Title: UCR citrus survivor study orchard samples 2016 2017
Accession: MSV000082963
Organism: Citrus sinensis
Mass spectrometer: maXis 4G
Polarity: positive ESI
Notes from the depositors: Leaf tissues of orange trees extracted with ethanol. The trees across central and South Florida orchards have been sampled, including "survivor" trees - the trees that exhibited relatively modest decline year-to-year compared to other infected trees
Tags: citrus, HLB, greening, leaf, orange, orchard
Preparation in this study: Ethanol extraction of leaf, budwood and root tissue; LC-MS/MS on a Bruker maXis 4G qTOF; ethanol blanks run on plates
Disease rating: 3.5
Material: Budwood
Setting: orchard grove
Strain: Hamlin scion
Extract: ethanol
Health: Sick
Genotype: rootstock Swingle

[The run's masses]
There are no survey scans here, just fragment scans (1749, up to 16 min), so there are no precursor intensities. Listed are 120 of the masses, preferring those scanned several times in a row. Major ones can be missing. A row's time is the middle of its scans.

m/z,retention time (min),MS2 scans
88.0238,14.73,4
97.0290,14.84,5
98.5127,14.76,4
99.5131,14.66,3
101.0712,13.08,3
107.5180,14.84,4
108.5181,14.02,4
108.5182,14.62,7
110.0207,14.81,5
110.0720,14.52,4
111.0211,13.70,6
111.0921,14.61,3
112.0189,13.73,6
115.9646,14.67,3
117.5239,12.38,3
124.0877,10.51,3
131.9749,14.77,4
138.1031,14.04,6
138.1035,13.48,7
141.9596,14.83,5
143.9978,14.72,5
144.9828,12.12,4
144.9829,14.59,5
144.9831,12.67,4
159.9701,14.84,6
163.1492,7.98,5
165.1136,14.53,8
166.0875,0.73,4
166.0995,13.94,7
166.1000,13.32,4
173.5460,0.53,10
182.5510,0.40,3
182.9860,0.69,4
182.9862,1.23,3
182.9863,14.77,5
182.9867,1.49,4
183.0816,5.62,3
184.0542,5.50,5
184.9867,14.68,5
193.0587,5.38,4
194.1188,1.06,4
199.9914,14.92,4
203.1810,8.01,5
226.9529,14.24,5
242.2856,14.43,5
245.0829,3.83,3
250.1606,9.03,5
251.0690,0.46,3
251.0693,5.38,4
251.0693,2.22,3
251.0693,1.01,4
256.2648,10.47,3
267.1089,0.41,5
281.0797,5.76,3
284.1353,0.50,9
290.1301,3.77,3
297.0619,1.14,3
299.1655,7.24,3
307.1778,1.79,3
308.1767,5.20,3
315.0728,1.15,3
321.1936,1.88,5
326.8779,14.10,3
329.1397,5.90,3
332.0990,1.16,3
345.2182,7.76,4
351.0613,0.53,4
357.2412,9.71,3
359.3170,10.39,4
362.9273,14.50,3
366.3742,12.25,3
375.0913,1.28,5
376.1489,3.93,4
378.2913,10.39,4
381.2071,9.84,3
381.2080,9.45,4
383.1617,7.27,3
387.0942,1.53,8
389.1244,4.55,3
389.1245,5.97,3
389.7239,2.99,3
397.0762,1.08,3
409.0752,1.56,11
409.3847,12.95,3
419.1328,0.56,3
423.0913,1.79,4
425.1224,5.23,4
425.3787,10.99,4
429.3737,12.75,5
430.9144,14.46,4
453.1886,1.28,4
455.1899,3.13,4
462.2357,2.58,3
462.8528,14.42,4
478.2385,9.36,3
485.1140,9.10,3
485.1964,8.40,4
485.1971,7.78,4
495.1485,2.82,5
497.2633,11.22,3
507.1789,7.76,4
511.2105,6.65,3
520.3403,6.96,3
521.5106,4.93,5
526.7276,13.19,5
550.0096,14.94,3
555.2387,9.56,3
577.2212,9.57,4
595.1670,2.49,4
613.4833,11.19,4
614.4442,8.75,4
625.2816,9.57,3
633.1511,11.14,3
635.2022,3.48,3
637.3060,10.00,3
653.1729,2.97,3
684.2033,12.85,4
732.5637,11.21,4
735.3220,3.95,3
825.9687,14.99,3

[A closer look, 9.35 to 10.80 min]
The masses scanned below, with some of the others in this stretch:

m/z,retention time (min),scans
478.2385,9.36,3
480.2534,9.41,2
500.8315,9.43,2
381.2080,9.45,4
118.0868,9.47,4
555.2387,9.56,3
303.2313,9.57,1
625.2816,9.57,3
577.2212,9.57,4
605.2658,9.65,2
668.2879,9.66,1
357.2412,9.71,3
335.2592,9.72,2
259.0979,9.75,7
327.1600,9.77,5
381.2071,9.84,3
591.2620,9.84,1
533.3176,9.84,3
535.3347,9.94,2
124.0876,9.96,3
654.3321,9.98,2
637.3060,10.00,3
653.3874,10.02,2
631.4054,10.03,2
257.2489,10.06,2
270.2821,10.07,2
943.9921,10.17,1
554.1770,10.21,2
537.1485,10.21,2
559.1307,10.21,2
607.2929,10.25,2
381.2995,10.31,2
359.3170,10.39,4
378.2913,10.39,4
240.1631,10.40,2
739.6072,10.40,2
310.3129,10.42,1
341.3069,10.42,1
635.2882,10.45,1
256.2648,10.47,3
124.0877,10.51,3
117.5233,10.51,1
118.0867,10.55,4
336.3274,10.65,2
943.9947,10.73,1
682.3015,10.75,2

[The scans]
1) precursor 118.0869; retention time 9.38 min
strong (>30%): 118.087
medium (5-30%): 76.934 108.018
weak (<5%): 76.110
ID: Best ion formula, uncertain: C5H12NO2+.

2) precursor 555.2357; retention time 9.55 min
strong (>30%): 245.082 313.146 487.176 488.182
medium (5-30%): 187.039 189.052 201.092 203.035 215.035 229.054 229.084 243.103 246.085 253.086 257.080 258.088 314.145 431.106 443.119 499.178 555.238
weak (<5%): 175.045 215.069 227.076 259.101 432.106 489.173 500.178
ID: C34H35O7+; most likely C34H34O7 as [M+H]+. No structure assigned.
Peaks:
  187.039 C11H7O3+
  201.092 C13H13O2+
  203.035 C11H7O4+
  215.035 C12H7O4+
  215.069 C13H11O3+
  229.084 C14H13O3+
  243.103 C15H15O3+
  245.082 C14H13O4+
  253.086 C16H13O3+
  257.080 C15H13O4+
  487.176 C29H27O7+ (loss of C5H8)
  489.173 C32H25O5+
  499.178 C30H27O7+ (loss of C4H8)
  555.238 precursor

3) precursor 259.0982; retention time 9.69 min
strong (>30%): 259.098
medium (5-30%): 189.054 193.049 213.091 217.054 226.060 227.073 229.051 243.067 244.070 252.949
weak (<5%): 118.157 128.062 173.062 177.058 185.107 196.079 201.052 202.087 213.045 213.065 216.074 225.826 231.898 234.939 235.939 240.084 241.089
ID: Best ion formula, uncertain: C15H15O4+.

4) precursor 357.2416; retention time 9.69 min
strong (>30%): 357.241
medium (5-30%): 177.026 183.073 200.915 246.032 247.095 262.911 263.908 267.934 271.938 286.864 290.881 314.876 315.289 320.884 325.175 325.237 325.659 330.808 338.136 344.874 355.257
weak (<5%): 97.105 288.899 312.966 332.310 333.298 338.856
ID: Best ion formula, uncertain: C21H34NaO3+. This ion alone may not settle the call.

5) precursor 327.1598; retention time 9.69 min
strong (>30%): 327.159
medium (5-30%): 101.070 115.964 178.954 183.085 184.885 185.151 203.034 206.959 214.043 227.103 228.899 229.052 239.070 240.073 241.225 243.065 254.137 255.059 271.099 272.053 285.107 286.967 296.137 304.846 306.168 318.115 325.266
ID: Best ion formula, uncertain: C20H23O4+.

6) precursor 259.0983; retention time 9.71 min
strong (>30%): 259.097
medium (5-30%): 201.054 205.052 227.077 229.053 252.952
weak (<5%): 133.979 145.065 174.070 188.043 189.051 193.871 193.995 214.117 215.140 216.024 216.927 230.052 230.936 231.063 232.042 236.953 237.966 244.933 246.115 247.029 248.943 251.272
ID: Ion formula C15H15O4+; adduct and structure open. A better scan would help confirm this.

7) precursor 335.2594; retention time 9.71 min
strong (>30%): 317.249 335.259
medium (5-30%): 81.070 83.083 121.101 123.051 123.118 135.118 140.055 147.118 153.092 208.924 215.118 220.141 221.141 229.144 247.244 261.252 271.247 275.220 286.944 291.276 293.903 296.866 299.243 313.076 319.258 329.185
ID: Best ion formula, uncertain: C21H35O3+.
Ranked candidates for C21H34O3 [M+H]+:
  CC1(O)CCC2(C)C(CCC3C2CCC2(C)C(C(=O)O)CCC32)C1: 0.08
  CC(=O)C1(O)CCC2C3CCC4CC(O)CCC4(C)C3CCC21C: 0.06
  not listed: 0.86
Peaks:
  81.070 C6H9+
  121.101 C9H13+
  123.118 C9H15+
  147.118 C11H15+ (loss of C10H20O3)
  153.092 C9H13O2+ (loss of C12H22O)
  317.249 C21H33O2+ (loss of H2O)
  335.259 precursor

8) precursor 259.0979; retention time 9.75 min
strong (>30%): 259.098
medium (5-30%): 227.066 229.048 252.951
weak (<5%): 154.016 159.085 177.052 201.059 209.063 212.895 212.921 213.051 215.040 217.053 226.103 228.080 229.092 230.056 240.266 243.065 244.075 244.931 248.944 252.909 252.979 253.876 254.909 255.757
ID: Best ion formula, uncertain: C15H15O4+.

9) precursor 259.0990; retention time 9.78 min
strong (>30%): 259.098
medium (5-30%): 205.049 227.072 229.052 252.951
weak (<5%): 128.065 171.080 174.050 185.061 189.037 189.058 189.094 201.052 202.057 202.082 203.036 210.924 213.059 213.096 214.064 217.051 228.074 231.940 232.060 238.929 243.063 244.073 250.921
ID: Best ion formula, uncertain: C13H12FN4O+.

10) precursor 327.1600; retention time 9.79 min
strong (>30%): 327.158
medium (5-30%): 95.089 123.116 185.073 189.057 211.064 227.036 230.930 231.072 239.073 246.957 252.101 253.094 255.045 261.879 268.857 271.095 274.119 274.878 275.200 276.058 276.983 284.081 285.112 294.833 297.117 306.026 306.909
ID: Best ion formula, uncertain: C20H23O4+. A better scan would help confirm this.

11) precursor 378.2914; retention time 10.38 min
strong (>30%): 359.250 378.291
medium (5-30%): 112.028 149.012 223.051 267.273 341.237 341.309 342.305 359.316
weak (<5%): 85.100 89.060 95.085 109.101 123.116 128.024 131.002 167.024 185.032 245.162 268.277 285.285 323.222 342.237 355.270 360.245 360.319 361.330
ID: Low-mass fragments fit 109.101 C8H13+, 89.060 C4H9O2+, 85.100 C6H13+.

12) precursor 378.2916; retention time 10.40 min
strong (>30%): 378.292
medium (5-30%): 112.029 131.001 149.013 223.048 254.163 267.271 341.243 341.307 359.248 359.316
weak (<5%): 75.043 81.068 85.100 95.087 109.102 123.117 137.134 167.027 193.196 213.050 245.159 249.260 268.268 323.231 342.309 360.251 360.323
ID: Low-mass fragments fit 123.117 C9H15+, 109.102 C8H13+, 85.100 C6H13+, 75.043 C3H7O2+.

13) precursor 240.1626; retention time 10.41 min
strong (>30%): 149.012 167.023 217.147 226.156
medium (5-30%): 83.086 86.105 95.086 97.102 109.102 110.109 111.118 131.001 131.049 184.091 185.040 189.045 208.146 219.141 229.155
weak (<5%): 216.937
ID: Not annotated.

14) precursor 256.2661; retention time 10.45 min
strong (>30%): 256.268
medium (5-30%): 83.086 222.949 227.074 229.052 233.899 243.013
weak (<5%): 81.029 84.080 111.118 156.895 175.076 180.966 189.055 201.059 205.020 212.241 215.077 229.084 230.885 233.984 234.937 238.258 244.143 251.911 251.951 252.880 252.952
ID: Low-mass fragments fit 111.118 C8H15+.

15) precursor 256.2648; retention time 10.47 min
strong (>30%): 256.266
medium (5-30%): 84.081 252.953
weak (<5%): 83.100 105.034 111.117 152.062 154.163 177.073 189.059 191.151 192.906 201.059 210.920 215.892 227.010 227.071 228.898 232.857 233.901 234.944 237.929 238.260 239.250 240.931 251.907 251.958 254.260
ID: Best ion formula, uncertain: C16H34NO+. A better scan would help confirm this.

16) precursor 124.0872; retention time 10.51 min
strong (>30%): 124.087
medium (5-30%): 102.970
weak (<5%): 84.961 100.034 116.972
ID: Best ion formula, uncertain: C6H10N3+.

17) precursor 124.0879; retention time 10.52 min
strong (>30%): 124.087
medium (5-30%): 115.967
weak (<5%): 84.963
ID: Best ion formula, uncertain: C6H10N3+.

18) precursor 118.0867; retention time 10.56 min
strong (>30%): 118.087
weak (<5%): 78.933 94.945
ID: Ion formula C5H12NO2+; adduct and structure open. A better scan would help confirm this.

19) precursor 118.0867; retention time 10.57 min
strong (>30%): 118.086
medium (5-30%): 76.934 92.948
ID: Best ion formula, uncertain: C5H12NO2+.

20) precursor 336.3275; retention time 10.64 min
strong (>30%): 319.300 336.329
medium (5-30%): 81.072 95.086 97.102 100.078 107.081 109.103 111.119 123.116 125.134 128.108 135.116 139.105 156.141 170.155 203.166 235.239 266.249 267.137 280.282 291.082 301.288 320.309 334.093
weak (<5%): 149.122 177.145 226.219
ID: Best ion formula, uncertain: C22H42NO+.
Peaks:
  95.086 C7H11+
  97.102 C7H13+
  123.116 C9H15+
  128.108 C7H14NO+
  135.116 C10H15+
  170.155 C10H20NO+ (loss of C12H22)
  266.249 C17H32NO+ (loss of C5H10)
  301.288 C22H37+ (loss of H2O + NH3)
  319.300 C22H39O+ (loss of NH3)
  336.329 precursor

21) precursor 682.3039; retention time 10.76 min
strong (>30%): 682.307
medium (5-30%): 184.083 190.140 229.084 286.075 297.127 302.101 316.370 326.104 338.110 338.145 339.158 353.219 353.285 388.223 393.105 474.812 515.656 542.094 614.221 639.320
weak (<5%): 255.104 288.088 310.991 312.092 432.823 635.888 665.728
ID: Best ion formula, uncertain: C40H44NO9+. A better scan would help confirm this.

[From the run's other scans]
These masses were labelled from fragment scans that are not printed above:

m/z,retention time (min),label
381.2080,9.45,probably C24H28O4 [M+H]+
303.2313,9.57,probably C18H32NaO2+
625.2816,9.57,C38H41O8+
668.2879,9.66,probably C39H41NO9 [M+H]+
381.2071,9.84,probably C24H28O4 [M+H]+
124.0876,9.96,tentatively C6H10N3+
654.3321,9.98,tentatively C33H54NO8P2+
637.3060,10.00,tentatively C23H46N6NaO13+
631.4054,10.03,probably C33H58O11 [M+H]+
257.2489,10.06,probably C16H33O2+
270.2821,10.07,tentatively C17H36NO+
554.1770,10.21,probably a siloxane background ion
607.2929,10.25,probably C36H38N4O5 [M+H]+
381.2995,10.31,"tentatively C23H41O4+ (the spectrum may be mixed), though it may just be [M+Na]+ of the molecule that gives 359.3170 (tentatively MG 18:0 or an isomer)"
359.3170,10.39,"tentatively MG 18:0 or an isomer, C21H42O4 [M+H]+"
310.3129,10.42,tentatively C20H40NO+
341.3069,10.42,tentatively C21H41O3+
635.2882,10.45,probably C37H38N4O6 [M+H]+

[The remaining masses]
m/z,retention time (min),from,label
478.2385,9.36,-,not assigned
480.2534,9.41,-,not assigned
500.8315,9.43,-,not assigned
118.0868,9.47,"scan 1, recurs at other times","tentatively C5H12NO2+ (perhaps background, or a peak's tail)"
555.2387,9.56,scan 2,probably C34H34O7 [M+H]+
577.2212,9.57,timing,probably [M+Na]+ of the molecule that gives 555.2387 (C34H34O7)
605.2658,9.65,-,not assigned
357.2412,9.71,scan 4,tentatively C21H34NaO3+
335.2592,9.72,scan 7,tentatively C21H35O3+
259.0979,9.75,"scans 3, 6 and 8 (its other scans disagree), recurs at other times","tentatively C15H15O4+ (perhaps background, or a peak's tail)"
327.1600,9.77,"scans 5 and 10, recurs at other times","tentatively C20H23O4+ (perhaps background, or a peak's tail)"
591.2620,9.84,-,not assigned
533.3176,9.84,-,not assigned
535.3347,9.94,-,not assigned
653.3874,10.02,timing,probably [M+Na]+ of the molecule that gives 631.4054 (C33H58O11)
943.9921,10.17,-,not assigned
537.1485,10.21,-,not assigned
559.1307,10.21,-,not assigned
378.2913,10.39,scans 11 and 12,not assigned
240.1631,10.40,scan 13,not assigned
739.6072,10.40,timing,probably [2M+Na]+ of the molecule that gives 359.3170 (tentatively MG 18:0 or an isomer)
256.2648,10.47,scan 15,tentatively C16H34NO+
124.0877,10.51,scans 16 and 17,tentatively C6H10N3+
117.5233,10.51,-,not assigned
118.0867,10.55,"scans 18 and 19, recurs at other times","probably C5H12NO2+ (perhaps background, or a peak's tail)"
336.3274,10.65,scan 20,tentatively C22H42NO+
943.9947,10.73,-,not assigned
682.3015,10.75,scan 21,tentatively C40H44NO9+

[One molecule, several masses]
- At 9.56 min, 2 masses probably come from one molecule, C34H34O7: 555.2387 [M+H]+ and 577.2212 [M+Na]+.
- At 10.03 min, 2 masses probably come from one molecule, C33H58O11: 631.4054 [M+H]+ and 653.3874 [M+Na]+.
- At 10.39 min, 2 masses probably come from one molecule, tentatively MG 18:0 or an isomer (C21H42O4): 359.3170 [M+H]+ and 739.6072 [2M+Na]+.